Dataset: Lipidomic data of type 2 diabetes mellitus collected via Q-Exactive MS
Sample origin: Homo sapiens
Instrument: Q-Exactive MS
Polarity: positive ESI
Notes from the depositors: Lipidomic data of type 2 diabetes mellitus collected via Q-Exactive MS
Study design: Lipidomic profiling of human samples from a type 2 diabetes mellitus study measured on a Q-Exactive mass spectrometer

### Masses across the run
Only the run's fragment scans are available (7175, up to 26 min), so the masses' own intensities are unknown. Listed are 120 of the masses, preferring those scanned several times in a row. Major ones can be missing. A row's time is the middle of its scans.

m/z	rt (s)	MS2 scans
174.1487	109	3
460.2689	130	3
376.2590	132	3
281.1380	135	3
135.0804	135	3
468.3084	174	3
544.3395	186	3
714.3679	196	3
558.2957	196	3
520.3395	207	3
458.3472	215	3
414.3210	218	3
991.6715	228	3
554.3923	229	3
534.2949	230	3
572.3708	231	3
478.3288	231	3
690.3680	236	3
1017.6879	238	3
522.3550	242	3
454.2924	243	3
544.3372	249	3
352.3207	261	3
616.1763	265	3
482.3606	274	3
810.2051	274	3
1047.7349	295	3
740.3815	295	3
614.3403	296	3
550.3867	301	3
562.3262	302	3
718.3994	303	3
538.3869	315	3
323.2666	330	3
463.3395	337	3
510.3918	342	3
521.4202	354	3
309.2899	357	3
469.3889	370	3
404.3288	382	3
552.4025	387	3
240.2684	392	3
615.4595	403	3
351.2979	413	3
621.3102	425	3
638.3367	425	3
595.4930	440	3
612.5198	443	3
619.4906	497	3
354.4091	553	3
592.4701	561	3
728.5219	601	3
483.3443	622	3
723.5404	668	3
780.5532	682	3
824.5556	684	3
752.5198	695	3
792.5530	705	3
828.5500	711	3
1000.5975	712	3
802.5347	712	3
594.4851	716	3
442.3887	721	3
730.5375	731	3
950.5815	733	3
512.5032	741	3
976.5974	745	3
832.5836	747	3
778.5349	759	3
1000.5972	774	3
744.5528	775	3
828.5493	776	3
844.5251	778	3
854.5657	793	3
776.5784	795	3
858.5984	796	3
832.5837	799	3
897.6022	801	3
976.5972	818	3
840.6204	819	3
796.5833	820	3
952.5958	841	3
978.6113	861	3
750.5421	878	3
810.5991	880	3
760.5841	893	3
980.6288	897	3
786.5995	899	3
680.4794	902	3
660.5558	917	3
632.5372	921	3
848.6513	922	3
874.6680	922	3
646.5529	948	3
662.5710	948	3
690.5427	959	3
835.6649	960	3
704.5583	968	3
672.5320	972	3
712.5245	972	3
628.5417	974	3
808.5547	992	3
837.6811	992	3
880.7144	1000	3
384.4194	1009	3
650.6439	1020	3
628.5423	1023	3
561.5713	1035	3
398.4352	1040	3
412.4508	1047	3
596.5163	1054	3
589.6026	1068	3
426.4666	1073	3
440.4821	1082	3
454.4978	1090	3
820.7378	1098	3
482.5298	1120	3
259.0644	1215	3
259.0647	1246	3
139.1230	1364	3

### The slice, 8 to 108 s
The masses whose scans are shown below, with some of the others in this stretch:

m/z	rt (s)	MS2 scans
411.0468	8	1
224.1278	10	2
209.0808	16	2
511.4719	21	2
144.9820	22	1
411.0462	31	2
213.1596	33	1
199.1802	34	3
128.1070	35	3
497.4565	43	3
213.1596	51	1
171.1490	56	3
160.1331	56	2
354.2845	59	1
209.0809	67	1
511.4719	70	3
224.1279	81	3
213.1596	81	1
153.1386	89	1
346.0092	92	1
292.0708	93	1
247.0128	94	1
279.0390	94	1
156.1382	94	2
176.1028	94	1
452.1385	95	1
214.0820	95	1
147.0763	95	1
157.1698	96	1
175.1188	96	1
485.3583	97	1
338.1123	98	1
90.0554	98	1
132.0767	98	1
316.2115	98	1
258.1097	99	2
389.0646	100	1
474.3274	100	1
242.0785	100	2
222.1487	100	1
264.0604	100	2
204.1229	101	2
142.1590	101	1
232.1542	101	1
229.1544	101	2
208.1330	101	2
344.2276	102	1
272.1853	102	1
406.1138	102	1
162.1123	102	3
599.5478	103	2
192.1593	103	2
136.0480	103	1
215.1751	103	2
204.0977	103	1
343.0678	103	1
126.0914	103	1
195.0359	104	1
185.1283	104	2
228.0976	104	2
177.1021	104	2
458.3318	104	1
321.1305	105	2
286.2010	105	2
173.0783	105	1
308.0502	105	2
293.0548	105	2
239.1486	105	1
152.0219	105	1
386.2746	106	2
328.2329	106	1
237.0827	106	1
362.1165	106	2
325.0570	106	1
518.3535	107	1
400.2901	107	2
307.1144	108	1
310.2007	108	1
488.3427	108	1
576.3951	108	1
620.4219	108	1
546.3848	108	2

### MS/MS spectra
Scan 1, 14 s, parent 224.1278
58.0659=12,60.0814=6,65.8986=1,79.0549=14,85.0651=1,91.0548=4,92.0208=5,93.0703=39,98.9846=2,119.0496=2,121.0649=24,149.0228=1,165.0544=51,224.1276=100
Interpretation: Ion formula C12H18NO3+; adduct and structure open. Confidence 1.00.
Structure candidates for C12H18NO3 [M]+, most likely first: tyrosine betaine, C[N+](C)(C)C(Cc1ccc(O)cc1)C(=O)O, p=10% | C[N+](C)(C)CC(OC(=O)O)c1ccccc1 (in silico), p=5% | none of these, p=85%

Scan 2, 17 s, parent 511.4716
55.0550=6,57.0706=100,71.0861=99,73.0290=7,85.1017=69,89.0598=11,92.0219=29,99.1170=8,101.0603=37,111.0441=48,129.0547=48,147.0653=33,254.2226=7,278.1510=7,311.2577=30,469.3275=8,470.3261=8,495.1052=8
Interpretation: Ion formula C32H63O4+; adduct and structure open. Confidence 0.99. Likely class: Fatty Acyls.

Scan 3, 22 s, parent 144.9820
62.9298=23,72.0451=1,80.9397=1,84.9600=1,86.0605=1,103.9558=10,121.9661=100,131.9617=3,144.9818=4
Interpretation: Likely inorganic or metal-containing ion. Confidence 0.80.

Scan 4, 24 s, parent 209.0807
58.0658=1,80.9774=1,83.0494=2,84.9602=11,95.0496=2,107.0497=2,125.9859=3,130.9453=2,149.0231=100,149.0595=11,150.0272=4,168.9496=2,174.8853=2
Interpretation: Fragment formulas: 149.0595 C9H9O2+, 149.0231 C8H5O3+. Ion C11H13O4+, likely [M+H]+ of C11H12O4; structure open. Confidence 0.98.
Structure candidates for C11H12O4 [M+H]+, most likely first: 2-propoxycarbonylbenzoic acid, CCCOC(=O)c1ccccc1C(=O)O, p=11% | none of these, p=89%

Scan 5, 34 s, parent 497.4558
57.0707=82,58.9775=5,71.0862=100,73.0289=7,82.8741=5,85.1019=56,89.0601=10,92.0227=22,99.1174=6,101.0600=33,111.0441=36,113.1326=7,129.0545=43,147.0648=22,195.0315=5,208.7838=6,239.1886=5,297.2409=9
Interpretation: Fragment formulas: 129.0545 C6H9O3+, 85.1019 C6H13+, 71.0862 C5H11+, 57.0707 C4H9+. Ion formula C31H61O4+; adduct and structure open. Confidence 0.99. Likely class: Fatty Acyls.

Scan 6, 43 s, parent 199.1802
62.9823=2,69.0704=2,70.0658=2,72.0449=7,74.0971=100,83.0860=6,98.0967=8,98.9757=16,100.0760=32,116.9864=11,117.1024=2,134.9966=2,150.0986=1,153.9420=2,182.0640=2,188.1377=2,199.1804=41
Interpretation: Assigned ions: 100.0760 C5H10NO+, 98.0967 C6H12N+, 74.0971 C4H12N+, 72.0449 C3H6NO+. Ion C11H23N2O+, likely [M+H]+ of C11H22N2O; structure open. Confidence 0.97.
Structure candidates for C11H22N2O [M+H]+, most likely first: 3-cyclohexyl-1,1-diethylurea, CCN(CC)C(=O)NC1CCCCC1, p=14% | none of these, p=86%

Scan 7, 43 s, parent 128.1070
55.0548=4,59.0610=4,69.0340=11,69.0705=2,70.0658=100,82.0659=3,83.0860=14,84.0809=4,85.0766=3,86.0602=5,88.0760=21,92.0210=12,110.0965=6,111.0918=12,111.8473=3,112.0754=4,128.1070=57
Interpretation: Fragments: 88.0760 C4H10NO+, 70.0658 C4H8N+. Ion formula C7H14NO+; adduct and structure open. Confidence 0.99.

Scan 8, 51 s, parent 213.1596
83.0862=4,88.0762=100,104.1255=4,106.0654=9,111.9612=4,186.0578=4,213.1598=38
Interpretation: Assigned ions: 106.0654 C7H8N+, 88.0762 C4H10NO+. Ion C11H21N2O2+, likely [M+H]+ of C11H20N2O2; structure open. Confidence 0.98. Likely class: Oxazinanes.
Structure candidates for C11H20N2O2 [M+H]+, most likely first: N-cyclohexylmorpholine-4-carboxamide, O=C(NC1CCCCC1)N1CCOCC1, p=25% | none of these, p=75%

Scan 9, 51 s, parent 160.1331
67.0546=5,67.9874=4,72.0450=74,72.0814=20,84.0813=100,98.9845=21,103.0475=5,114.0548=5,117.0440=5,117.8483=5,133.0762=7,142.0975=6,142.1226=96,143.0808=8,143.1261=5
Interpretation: Assigned ions: 142.1226 C8H16NO+, 84.0813 C5H10N+, 72.0814 C4H10N+, 72.0450 C3H6NO+, 67.0546 C5H7+. Ion formula C8H18NO2+; adduct and structure open. Confidence 1.00.

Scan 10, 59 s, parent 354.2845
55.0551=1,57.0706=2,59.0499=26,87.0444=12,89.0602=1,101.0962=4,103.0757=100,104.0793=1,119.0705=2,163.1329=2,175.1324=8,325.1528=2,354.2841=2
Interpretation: Fragment formulas: 103.0757 C5H11O2+, 59.0499 C3H7O+. Ion C17H40NO6+, likely [M+NH4]+ of C17H36O6; structure open. Confidence 0.95. Likely class: Organooxygen compounds.
Structure candidates for C17H36O6 [M+NH4]+, most likely first: CCCCOCCOCCOCOCCOCCOCCCC, p=42% | none of these, p=58%

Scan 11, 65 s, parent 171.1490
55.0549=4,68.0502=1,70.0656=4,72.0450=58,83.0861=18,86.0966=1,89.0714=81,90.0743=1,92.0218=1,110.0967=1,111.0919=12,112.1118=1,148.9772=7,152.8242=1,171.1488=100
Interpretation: Ion C9H19N2O+, likely [M+H]+ of C9H18N2O; structure open. Confidence 0.92.
Structure candidates for C9H18N2O [M+H]+, most likely first: 3-Cyclohexyl-1,1-dimethylurea, CN(C)C(=O)NC1CCCCC1, p=28% | none of these, p=72%

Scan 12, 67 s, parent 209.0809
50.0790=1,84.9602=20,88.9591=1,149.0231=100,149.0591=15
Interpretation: Fragment formulas: 149.0591 C9H9O2+, 149.0231 C8H5O3+. Ion C11H13O4+, likely [M+H]+ of C11H12O4; structure open. Confidence 0.99.
Structure candidates for C11H12O4 [M+H]+, most likely first: 2-propoxycarbonylbenzoic acid, CCCOC(=O)c1ccccc1C(=O)O, p=11% | none of these, p=89%

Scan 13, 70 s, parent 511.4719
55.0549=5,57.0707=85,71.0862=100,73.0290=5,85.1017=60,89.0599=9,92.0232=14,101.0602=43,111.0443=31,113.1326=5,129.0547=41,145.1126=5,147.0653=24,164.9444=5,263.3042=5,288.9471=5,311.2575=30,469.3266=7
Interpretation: Ion formula C32H63O4+; adduct and structure open. Confidence 0.98. Likely class: Fatty Acyls.

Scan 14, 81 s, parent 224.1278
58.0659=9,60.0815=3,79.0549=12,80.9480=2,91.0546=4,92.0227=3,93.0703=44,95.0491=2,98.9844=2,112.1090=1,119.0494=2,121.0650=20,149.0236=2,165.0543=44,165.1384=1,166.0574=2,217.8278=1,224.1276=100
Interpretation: Fragment formulas: 165.0543 C9H9O3+, 121.0650 C8H9O+, 93.0703 C7H9+. Ion formula C12H18NO3+; adduct and structure open. Confidence 1.00.
Structure candidates for C12H18NO3 [M]+, most likely first: tyrosine betaine, C[N+](C)(C)C(Cc1ccc(O)cc1)C(=O)O, p=10% | C[N+](C)(C)CC(OC(=O)O)c1ccccc1 (in silico), p=5% | none of these, p=85%

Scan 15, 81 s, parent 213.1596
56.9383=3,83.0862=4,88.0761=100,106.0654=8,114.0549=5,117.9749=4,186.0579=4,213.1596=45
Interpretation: Ion C11H21N2O2+, likely [M+H]+ of C11H20N2O2; structure open. Confidence 0.98. Likely class: Oxazinanes.
Structure candidates for C11H20N2O2 [M+H]+, most likely first: N-cyclohexylmorpholine-4-carboxamide, O=C(NC1CCCCC1)N1CCOCC1, p=25% | none of these, p=75%

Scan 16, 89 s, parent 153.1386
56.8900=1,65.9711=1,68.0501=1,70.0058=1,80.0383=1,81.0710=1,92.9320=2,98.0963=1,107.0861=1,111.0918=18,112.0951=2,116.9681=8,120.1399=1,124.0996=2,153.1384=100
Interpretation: Ion formula C9H17N2+; adduct and structure open. Confidence 0.99.

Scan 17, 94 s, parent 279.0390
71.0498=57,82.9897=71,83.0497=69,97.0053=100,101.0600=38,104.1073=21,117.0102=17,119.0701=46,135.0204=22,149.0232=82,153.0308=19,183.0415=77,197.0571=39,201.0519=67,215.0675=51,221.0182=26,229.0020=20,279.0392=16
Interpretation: Ion formula C8H17KO6P+; adduct and structure open. Another ion of the same compound would help confirm this. Confidence 0.95.

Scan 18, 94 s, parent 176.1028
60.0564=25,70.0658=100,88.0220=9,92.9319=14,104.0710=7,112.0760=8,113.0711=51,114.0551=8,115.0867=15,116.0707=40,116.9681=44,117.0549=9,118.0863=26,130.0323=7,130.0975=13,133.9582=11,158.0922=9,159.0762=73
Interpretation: Ion C6H14N3O3+, likely [M+H]+ of C6H13N3O3; structure open. Confidence 0.98.
Structure candidates for C6H13N3O3 [M+H]+, most likely first: Citrulline, NC(=O)NCCCC(N)C(=O)O, p=23% | none of these, p=77%

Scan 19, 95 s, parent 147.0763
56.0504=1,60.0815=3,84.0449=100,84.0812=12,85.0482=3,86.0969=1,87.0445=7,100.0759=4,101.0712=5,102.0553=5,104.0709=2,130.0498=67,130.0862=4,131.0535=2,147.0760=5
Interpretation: Assigned product ions: 130.0498 C5H8NO3+, 101.0712 C4H9N2O+, 84.0449 C4H6NO+. Neutral formula C5H10N2O3 ([M+H]+); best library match Glutamine, SMILES N=C(O)CCC(N)C(=O)O. Class: Carboxylic acids and derivatives.

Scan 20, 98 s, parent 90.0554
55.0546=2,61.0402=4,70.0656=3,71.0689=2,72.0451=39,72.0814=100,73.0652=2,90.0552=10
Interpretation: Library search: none. Formula: undetermined. Losses from the precursor: H2O to 72.0451. Small ions: 72.0451 C3H6NO+.

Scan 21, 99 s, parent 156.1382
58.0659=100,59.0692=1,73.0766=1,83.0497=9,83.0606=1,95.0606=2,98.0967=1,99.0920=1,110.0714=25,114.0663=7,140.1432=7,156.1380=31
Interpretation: Ion formula C9H18NO+; adduct and structure open. Confidence 1.00. Likely class: Piperidines. May be an in-source fragment.

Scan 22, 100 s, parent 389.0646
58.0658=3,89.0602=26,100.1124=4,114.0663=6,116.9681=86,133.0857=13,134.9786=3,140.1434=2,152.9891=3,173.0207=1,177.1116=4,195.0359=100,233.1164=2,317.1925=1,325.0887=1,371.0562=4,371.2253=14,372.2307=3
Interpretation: The ion at 195.0359 would be the monomer if this is a proton-bound dimer. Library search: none. Formula: undetermined. Small ions: 114.0663 C4H8N3O+, 89.0602 C4H9O2+. Commonly read as 89.0602 (polyethylene glycol unit), though other structures fit.

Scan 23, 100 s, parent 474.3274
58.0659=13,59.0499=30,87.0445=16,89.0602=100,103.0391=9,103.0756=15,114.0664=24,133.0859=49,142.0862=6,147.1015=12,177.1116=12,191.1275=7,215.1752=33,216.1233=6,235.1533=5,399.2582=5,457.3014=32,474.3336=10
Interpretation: Assigned product ions: 457.3014 C21H45O10+, 133.0859 C6H13O3+, 103.0756 C5H11O2+, 89.0602 C4H9O2+, 87.0445 C4H7O2+, 59.0499 C3H7O+. Ion C21H48NO10+, likely [M+NH4]+ of C21H44O10; structure open. Confidence 0.76. Likely class: Organooxygen compounds.

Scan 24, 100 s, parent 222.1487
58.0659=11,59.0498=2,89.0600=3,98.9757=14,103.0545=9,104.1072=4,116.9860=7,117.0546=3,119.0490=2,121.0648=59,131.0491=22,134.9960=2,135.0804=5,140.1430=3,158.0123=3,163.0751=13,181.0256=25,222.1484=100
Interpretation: Fragment formulas: 163.0751 C10H11O2+, 121.0648 C8H9O+, 103.0545 C8H7+, 58.0659 C3H8N+. Ion formula C13H20NO2+; adduct and structure open. Confidence 0.98.

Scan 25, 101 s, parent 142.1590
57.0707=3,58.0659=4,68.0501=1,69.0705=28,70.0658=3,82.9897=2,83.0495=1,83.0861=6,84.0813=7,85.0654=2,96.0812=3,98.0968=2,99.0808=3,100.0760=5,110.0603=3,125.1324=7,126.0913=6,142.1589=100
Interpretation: Assigned product ions: 125.1324 C9H17+, 84.0813 C5H10N+, 83.0861 C6H11+, 69.0705 C5H9+. Ion formula C9H20N+; adduct and structure open. Confidence 1.00.

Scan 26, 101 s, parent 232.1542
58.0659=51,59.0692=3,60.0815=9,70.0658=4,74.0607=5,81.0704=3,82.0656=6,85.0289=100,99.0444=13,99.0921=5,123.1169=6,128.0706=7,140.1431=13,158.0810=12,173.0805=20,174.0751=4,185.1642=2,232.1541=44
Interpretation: Fragments are those of a acylcarnitine. Mass fits CAR 4:0, C11H21NO4, as [M+H]+.

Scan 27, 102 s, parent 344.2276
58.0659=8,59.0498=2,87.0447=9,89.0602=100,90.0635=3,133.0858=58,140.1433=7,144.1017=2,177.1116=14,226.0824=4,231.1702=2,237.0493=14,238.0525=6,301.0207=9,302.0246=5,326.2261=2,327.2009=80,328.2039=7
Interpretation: [M+NH4]+ of C14H30O8: heptaethylene glycol, OCCOCCOCCOCCOCCOCCOCCO. Confidence 0.93. Likely class: Organooxygen compounds.
Structure candidates for C14H30O8 [M+NH4]+, most likely first: heptaethylene glycol, OCCOCCOCCOCCOCCOCCOCCO, p=93% | none of these, p=7%

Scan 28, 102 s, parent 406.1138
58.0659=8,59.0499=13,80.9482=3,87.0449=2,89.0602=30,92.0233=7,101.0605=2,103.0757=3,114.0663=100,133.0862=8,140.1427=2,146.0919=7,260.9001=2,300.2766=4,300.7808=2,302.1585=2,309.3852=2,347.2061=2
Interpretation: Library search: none. Formula: undetermined. Small ions: 133.0862 C6H13O3+, 114.0663 C4H8N3O+, 89.0602 C4H9O2+. Commonly read as 89.0602 (polyethylene glycol unit), though other structures fit.

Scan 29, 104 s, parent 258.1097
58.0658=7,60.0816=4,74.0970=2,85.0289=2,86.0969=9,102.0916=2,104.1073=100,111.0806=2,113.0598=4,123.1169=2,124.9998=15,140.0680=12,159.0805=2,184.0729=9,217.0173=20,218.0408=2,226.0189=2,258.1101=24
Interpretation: Assigned ions: 124.9998 C2H6O4P+, 104.1073 C5H14NO+. Ion formula C8H21NO6P+; adduct and structure open. Confidence 1.00. Likely class: Glycerophospholipids.

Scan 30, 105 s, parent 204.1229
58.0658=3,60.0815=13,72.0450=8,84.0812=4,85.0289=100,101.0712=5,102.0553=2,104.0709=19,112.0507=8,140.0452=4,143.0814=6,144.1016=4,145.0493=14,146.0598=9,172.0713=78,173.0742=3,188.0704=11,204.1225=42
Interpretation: Ion formula C9H18NO4+; adduct and structure open. May be an in-source fragment. Confidence 1.00.

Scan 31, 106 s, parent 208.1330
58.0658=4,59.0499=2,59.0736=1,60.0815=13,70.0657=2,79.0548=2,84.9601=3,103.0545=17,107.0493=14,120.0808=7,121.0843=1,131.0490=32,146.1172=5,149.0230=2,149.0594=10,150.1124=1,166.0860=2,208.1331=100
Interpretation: Fragment formulas: 131.0490 C9H7O+, 103.0545 C8H7+. Ion formula C12H18NO2+; adduct and structure open. Confidence 1.00.

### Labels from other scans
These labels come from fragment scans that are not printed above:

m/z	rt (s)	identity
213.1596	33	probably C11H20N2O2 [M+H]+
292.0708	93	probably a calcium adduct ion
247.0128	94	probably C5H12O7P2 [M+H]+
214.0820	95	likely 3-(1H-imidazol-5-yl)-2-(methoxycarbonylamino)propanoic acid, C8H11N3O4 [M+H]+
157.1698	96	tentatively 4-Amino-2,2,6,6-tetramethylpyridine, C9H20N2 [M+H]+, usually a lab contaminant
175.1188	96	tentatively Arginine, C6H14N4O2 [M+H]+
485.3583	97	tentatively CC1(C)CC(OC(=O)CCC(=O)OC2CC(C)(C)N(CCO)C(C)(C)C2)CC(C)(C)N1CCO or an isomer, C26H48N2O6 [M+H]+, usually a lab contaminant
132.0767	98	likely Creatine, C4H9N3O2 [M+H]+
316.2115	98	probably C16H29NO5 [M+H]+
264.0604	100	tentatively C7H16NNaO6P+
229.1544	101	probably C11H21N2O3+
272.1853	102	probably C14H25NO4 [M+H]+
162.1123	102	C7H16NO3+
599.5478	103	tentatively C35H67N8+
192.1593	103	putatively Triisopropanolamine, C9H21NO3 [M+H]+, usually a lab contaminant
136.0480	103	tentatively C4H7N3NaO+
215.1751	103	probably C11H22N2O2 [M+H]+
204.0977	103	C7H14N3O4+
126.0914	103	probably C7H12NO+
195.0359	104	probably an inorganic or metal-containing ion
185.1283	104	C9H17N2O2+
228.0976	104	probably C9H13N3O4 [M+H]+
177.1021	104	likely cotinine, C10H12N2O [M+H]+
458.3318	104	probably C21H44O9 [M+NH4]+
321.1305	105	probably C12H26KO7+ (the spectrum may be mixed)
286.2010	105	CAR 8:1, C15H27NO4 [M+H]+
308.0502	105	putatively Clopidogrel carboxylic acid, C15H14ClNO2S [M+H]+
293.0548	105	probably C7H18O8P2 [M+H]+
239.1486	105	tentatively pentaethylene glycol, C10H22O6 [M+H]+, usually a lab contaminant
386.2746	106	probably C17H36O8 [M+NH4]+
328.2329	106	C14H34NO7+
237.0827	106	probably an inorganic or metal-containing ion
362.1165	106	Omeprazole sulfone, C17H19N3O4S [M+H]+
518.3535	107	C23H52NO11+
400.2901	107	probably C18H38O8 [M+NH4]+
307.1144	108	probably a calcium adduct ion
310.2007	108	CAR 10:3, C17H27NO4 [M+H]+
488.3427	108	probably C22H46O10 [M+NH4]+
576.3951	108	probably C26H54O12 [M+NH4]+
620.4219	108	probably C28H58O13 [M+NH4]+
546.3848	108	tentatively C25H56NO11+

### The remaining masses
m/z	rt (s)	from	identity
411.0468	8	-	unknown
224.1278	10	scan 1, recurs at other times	C12H18NO3+ (perhaps background, or a peak's tail)
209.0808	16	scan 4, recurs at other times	probably C11H12O4 [M+H]+ (perhaps background, or a peak's tail)
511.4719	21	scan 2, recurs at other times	C32H63O4+ (perhaps background, or a peak's tail)
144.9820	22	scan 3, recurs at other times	probably an inorganic or metal-containing ion (perhaps background, or a peak's tail)
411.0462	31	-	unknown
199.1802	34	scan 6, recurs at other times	probably C11H22N2O [M+H]+ (perhaps background, or a peak's tail)
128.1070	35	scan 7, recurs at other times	C7H14NO+ (perhaps background, or a peak's tail)
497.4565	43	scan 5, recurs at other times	C31H61O4+ (perhaps background, or a peak's tail)
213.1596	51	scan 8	probably C11H20N2O2 [M+H]+
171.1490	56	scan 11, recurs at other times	probably C9H18N2O [M+H]+ (perhaps background, or a peak's tail)
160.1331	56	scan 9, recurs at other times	C8H18NO2+ (perhaps background, or a peak's tail)
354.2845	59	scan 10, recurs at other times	probably C17H36O6 [M+NH4]+ (perhaps background, or a peak's tail)
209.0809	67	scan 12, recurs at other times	probably C11H12O4 [M+H]+ (perhaps background, or a peak's tail)
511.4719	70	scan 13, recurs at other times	C32H63O4+ (perhaps background, or a peak's tail)
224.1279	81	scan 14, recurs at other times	C12H18NO3+ (perhaps background, or a peak's tail)
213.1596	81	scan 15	probably C11H20N2O2 [M+H]+
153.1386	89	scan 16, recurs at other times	C9H17N2+ (perhaps background, or a peak's tail)
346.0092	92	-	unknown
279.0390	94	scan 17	probably C8H17KO6P+
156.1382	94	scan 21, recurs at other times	C9H18NO+ (perhaps background, or a peak's tail)
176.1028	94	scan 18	probably C6H13N3O3 [M+H]+
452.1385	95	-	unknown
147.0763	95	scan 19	putatively Glutamine, C5H10N2O3 [M+H]+
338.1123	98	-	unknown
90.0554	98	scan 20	unknown
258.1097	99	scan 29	C8H21NO6P+
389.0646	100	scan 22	unknown
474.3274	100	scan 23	probably C21H44O10 [M+NH4]+
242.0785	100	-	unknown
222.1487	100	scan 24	C13H20NO2+
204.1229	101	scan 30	C9H18NO4+
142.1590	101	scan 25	C9H20N+
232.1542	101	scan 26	CAR 4:0, C11H21NO4 [M+H]+
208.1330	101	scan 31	C12H18NO2+
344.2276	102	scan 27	heptaethylene glycol, C14H30O8 [M+NH4]+, usually a lab contaminant
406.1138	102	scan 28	unknown
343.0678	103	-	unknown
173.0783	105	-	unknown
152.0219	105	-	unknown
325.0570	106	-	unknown